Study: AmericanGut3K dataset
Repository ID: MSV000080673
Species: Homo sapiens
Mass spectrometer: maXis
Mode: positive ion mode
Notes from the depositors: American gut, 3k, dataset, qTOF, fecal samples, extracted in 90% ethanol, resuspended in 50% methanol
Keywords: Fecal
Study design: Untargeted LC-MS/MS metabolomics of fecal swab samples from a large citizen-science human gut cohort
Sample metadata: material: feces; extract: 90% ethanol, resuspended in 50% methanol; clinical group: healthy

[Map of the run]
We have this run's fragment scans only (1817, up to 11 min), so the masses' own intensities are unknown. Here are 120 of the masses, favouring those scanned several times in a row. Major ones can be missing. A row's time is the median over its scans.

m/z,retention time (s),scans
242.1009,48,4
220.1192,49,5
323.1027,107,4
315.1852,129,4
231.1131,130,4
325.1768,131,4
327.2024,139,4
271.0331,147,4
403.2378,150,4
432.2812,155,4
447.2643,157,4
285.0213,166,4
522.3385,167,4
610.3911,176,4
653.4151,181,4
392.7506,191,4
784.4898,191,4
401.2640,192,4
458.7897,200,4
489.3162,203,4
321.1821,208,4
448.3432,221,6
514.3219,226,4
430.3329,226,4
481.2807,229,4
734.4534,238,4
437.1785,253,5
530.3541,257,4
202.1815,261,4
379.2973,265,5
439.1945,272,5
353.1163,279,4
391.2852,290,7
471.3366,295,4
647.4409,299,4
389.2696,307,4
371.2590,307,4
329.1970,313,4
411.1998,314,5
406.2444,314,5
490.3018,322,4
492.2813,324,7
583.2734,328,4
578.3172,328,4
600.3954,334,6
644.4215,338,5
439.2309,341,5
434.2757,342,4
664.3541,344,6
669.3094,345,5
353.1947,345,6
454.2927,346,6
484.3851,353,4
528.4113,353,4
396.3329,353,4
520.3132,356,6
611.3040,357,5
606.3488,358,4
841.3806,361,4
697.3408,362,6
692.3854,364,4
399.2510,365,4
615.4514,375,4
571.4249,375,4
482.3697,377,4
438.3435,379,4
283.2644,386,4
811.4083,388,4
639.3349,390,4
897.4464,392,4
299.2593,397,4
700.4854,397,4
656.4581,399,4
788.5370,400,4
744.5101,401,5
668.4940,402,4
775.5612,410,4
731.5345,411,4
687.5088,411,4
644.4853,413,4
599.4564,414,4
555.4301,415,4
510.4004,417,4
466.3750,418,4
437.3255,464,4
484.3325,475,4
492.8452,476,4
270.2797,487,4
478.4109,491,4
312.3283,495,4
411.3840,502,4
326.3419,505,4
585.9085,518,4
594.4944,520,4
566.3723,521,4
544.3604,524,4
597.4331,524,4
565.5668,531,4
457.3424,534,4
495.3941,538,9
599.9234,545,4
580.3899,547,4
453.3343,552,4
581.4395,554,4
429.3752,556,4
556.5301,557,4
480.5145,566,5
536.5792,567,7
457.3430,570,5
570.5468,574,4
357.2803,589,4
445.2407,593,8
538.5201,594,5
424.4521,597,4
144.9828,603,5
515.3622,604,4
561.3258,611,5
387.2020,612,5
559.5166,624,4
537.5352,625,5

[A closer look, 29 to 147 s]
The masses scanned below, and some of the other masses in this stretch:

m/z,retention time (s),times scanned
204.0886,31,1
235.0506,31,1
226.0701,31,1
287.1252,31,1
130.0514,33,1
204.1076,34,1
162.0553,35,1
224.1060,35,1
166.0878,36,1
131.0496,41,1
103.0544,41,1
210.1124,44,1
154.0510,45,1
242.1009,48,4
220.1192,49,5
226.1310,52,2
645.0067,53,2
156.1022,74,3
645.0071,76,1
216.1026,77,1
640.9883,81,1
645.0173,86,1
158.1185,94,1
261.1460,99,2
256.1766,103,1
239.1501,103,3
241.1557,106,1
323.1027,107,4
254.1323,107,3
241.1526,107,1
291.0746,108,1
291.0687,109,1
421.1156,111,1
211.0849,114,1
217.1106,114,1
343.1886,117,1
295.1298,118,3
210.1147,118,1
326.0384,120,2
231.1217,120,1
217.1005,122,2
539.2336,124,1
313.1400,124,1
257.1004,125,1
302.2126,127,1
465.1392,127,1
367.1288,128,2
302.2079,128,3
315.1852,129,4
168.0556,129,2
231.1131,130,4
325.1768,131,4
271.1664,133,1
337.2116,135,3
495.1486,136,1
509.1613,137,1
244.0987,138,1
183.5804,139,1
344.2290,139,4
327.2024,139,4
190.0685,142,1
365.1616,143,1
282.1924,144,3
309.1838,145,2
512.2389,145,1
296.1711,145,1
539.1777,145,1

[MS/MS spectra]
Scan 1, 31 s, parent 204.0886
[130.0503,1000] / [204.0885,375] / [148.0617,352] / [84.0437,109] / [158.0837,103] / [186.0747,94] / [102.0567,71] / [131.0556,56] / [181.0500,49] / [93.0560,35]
Neutral losses: CH2O2 to 158.0837. Fragments with one fitting formula: 130.0503 C5H8NO3+, 84.0437 C4H6NO+.

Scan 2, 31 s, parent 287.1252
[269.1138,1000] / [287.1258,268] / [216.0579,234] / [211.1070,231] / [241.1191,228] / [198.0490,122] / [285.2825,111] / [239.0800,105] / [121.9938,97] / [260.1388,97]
Tentative formulas, best first: C12H19N2O6+, score 0.27. Neutral losses: H2O to 269.1138, CH2O2 to 241.1191.

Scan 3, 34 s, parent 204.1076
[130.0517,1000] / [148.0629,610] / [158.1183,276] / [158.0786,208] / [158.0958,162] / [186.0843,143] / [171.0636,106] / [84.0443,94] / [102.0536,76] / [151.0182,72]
Not annotated.

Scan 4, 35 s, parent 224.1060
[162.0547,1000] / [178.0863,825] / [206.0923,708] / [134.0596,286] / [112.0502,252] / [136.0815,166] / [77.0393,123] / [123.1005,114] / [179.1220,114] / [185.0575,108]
Fragments with one fitting formula: 77.0393 C6H5+.

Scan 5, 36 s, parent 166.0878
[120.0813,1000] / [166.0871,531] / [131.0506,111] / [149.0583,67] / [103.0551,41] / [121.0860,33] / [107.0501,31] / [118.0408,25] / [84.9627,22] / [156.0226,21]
Neutral losses: H2O + NH3 to 131.0506, CH2O2 to 120.0813. Fragments with one fitting formula: 120.0813 C8H10N+.

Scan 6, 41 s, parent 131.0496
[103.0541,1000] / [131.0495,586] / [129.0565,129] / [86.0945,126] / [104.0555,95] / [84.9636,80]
Neutral losses: CO to 103.0541. Fragments with one fitting formula: 103.0541 C8H7+.

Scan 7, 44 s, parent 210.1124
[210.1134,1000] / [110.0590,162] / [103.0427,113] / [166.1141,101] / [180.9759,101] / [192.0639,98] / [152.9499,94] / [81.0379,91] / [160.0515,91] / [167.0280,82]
Best ion formula, uncertain: C11H16NO3+.

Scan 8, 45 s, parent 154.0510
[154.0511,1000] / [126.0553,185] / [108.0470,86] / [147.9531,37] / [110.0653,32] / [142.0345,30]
Neutral losses: CO to 126.0553. Fragments with one fitting formula: 126.0553 C6H8NO2+.

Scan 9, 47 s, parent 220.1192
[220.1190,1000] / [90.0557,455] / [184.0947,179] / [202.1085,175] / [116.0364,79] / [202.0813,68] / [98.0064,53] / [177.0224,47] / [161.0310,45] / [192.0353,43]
The ion is C9H18NO5+. A better scan would help confirm this.

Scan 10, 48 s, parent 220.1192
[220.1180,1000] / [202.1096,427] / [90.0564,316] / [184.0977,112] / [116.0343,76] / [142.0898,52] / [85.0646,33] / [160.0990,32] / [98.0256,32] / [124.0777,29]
The ion is C9H18NO5+. A better scan would help confirm this.

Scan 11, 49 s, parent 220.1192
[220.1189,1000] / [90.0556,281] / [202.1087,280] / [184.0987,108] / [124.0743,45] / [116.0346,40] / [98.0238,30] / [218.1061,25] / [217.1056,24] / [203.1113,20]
Best ion formula, uncertain: C9H18NO5+. A better scan would help confirm this.

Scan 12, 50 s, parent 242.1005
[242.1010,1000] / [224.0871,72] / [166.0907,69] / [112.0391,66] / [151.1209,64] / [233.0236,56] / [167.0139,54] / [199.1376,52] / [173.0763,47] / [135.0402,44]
The ion is C9H17NNaO5+. Another ion of the same compound would help confirm this.

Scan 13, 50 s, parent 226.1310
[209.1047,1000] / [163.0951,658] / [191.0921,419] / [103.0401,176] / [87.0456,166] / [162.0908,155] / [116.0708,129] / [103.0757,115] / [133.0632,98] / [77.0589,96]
Neutral losses: NH3 to 209.1047. Fragments with one fitting formula: 103.0757 C5H11O2+, 77.0589 C3H9O2+.

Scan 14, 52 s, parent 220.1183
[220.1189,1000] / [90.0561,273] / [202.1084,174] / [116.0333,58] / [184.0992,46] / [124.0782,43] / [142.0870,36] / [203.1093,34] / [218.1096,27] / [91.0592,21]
The ion is C9H18NO5+. A better scan would help confirm this.

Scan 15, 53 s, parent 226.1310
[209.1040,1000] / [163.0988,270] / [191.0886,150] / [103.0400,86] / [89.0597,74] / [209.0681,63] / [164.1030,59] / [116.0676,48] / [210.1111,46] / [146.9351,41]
Neutral losses: NH3 to 209.1040. Fragments with one fitting formula: 89.0597 C4H9O2+.

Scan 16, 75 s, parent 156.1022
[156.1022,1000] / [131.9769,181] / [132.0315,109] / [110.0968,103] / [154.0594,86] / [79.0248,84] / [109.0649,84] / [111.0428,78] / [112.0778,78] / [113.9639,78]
Best ion formula, uncertain: C8H14NO2+.

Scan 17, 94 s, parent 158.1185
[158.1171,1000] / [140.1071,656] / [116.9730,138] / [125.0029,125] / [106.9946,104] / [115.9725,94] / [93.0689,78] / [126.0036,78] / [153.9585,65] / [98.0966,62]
Ion C8H16NO2+, likely [M+H]+ of C8H15NO2; structure open. A better scan would help confirm this. Estimated probability 0.74.
Peak assignments:
  93.0689 C7H9+
  98.0966 C6H12N+
  140.1071 C8H14NO+
  158.1171 precursor
Possible structures for C8H15NO2 [M+H]+ (probability):
  1-[(2S)-2-hydroxypropyl]piperidin-2-one, CC(O)CN1CCCCC1=O (0.21)
  other (0.79)

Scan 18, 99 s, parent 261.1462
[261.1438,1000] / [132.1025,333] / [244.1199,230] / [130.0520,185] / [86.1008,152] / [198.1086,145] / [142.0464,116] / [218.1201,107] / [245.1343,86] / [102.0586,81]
The ion is C11H21N2O5+. A better scan would help confirm this.

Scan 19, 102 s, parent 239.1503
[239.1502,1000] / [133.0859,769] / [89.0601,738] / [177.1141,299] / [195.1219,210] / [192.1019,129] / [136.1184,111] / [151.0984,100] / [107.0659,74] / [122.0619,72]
[M+H]+ of C10H22O6, probably pentaethylene glycol, OCCOCCOCCOCCOCCO. Estimated probability 0.83. Likely class: Organooxygen compounds. A better scan would help confirm this.
Peak assignments:
  89.0601 C4H9O2+
  195.1219 C8H19O5+
  239.1502 precursor
Possible structures for C10H22O6 [M+H]+ (probability):
  pentaethylene glycol, OCCOCCOCCOCCOCCO (0.83)
  other (0.17)

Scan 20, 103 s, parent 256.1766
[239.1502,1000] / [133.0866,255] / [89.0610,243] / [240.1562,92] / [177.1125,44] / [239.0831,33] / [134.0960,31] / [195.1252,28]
Appears at about the same time as scan 19, and the two masses fit one molecule, C10H22O6, as [M+H]+ there and [M+NH4]+ here. So this ion is probably C10H26NO6+.

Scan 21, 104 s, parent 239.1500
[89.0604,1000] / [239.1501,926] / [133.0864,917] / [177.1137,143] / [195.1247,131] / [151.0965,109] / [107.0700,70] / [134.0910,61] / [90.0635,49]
[M+H]+ of C10H22O6, probably pentaethylene glycol, OCCOCCOCCOCCOCCO. Estimated probability 0.74. Likely class: Organooxygen compounds.
Peak assignments:
  89.0604 C4H9O2+
  107.0700 C4H11O3+
  151.0965 C6H15O4+
  239.1501 precursor
Possible structures for C10H22O6 [M+H]+ (probability):
  pentaethylene glycol, OCCOCCOCCOCCOCCO (0.74)
  other (0.26)

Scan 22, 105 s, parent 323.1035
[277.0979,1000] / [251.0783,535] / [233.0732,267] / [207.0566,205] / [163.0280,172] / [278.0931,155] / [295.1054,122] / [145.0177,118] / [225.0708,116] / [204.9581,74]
Likely metal adduct ion. Estimated probability 0.51.

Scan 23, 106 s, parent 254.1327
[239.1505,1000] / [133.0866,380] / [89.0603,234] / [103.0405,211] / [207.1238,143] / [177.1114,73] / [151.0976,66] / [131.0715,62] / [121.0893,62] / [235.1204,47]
No annotation.

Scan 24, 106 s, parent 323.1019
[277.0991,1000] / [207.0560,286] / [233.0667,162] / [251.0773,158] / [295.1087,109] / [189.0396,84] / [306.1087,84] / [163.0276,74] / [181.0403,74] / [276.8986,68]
Best ion formula, uncertain: C18H15N2O4+. A better scan would help confirm this.

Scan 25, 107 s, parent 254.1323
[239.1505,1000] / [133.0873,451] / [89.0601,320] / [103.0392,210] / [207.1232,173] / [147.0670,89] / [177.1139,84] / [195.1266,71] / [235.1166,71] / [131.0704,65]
Unknown.

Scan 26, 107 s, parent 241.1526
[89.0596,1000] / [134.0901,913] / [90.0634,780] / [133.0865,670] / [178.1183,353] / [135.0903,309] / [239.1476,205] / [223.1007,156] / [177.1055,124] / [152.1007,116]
Fragments with one fitting formula: 89.0596 C4H9O2+.

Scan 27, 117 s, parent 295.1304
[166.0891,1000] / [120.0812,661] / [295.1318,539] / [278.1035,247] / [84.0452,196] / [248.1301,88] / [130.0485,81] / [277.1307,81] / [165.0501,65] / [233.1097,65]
Tentative formulas, best first: C11H23N2O5S+, score 0.24. Neutral losses: NH3 to 278.1035. Fragments with one fitting formula: 120.0812 C8H10N+, 84.0452 C4H6NO+.

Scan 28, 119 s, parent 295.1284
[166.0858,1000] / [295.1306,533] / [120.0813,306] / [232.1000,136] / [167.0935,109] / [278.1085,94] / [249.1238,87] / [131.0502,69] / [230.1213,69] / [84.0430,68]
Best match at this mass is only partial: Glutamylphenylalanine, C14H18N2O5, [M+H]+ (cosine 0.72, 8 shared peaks). Tentative formulas, best first: C14H19N2O5+, score 0.76. Top candidate: [M+H]+ of C14H18N2O5. Under C14H19N2O5+: assigned product ions: 249.1238 C13H17N2O3+, 166.0858 C9H12NO2+, 120.0813 C8H10N+. Neutral losses: C5H7NO3 to 166.0858.

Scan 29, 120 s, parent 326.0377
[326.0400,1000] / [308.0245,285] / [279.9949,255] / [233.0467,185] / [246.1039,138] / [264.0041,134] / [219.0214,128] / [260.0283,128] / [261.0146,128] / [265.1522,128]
Neutral losses: C2H6O to 279.9949.

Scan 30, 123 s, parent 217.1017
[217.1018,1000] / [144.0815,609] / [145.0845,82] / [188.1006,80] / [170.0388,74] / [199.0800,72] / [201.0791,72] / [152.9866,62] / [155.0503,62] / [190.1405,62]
No annotation.

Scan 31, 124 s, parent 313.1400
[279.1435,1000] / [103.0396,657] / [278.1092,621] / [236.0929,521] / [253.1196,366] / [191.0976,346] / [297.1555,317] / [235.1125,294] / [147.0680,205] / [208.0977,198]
Best ion formula, uncertain: C14H21N2O6+. A better scan would help confirm this. Much of the strong signal is not assigned to this ion.

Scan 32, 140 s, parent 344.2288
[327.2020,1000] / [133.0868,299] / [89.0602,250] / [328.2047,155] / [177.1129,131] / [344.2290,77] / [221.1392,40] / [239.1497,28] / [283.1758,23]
[M+NH4]+ of C14H30O8, probably heptaethylene glycol, OCCOCCOCCOCCOCCOCCOCCO. Estimated probability 0.89. Likely class: Organooxygen compounds. A better scan would help confirm this.
Peak assignments:
  89.0602 C4H9O2+
  327.2020 C14H31O8+
  344.2290 precursor
Possible structures for C14H30O8 [M+NH4]+ (probability):
  heptaethylene glycol, OCCOCCOCCOCCOCCOCCOCCO (0.89)
  other (0.11)

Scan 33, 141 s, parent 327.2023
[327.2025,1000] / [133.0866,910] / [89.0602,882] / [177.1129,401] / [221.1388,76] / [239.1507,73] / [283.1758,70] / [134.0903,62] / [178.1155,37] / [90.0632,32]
Comes out with scan 32, and the two masses fit one molecule, C14H30O8, as [M+NH4]+ there and [M+H]+ here. C14H30O8, seen as [M+H]+; assigned to heptaethylene glycol, OCCOCCOCCOCCOCCOCCOCCO. Estimated probability 0.96. Likely class: Organooxygen compounds.
Peak assignments:
  89.0602 C4H9O2+
  221.1388 C10H21O5+
  283.1758 C12H27O7+
  327.2025 precursor
Possible structures for C14H30O8 [M+H]+ (probability):
  heptaethylene glycol, OCCOCCOCCOCCOCCOCCOCCO (0.96)
  other (0.04)

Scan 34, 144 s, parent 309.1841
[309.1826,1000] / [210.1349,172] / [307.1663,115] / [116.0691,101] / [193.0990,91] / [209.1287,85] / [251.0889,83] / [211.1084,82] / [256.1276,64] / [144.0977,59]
No confident match or formula.

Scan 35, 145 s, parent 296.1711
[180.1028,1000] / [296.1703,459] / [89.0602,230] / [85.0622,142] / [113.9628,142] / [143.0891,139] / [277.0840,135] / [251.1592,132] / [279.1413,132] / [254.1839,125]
Best ion formula, uncertain: C12H26NO7+. A better scan would help confirm this.

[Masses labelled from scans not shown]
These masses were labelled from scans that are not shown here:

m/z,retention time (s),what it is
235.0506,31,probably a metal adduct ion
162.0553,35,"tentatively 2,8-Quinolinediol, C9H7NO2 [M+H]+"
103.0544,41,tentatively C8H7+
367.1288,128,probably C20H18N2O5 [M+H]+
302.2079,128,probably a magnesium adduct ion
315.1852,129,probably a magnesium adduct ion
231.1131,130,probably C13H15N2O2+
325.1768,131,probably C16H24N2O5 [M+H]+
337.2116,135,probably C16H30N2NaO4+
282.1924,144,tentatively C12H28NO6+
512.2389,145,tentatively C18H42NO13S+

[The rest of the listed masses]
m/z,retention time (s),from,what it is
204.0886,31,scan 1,unassigned
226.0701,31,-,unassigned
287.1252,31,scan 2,unassigned
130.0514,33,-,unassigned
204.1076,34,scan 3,unassigned
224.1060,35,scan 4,unassigned
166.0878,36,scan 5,unassigned
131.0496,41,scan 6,unassigned
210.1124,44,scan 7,tentatively C11H16NO3+
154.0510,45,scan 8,unassigned
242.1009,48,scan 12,probably C9H17NNaO5+
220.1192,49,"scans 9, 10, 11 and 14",probably C9H18NO5+
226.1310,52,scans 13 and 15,unassigned
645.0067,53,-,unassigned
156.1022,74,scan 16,tentatively C8H14NO2+
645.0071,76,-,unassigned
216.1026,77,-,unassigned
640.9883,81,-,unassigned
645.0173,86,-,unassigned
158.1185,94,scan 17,probably C8H15NO2 [M+H]+
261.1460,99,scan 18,probably C11H21N2O5+
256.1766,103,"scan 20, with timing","probably [M+NH4]+ of the molecule that gives 239.1501 (likely pentaethylene glycol), usually a lab contaminant"
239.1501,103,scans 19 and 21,"likely pentaethylene glycol, C10H22O6 [M+H]+, usually a lab contaminant"
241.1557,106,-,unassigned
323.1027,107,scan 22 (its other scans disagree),probably a metal adduct ion
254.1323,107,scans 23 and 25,unassigned
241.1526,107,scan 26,unassigned
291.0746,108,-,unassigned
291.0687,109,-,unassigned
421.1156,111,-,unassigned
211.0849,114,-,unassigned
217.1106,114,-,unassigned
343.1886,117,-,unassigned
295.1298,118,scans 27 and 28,unassigned
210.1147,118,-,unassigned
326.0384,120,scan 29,unassigned
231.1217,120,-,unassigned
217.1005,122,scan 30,unassigned
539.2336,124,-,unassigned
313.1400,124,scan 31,tentatively C14H21N2O6+ (the spectrum may be mixed)
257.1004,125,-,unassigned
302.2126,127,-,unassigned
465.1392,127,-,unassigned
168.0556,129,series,"likely an ethoxylated polymer, one of a series 44.026 Da apart in neutral mass"
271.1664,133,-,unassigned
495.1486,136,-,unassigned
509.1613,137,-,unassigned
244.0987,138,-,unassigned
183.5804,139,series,"likely an ethoxylated polymer, one of a series 44.026 Da apart in neutral mass"
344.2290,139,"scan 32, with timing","probably [M+NH4]+ of the molecule that gives 327.2024 (heptaethylene glycol), usually a lab contaminant"
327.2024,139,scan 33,"heptaethylene glycol, C14H30O8 [M+H]+, usually a lab contaminant"
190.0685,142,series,"likely an ethoxylated polymer, one of a series 44.026 Da apart in neutral mass"
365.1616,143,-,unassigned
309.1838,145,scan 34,unassigned
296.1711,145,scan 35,tentatively C12H26NO7+
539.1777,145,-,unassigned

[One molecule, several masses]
- At 103 s, 2 masses probably come from one molecule, likely pentaethylene glycol (C10H22O6), usually a lab contaminant: 239.1501 [M+H]+ and 256.1766 [M+NH4]+.
- At 139 s, 2 masses probably come from one molecule, heptaethylene glycol (C14H30O8), usually a lab contaminant: 327.2024 [M+H]+ and 344.2290 [M+NH4]+.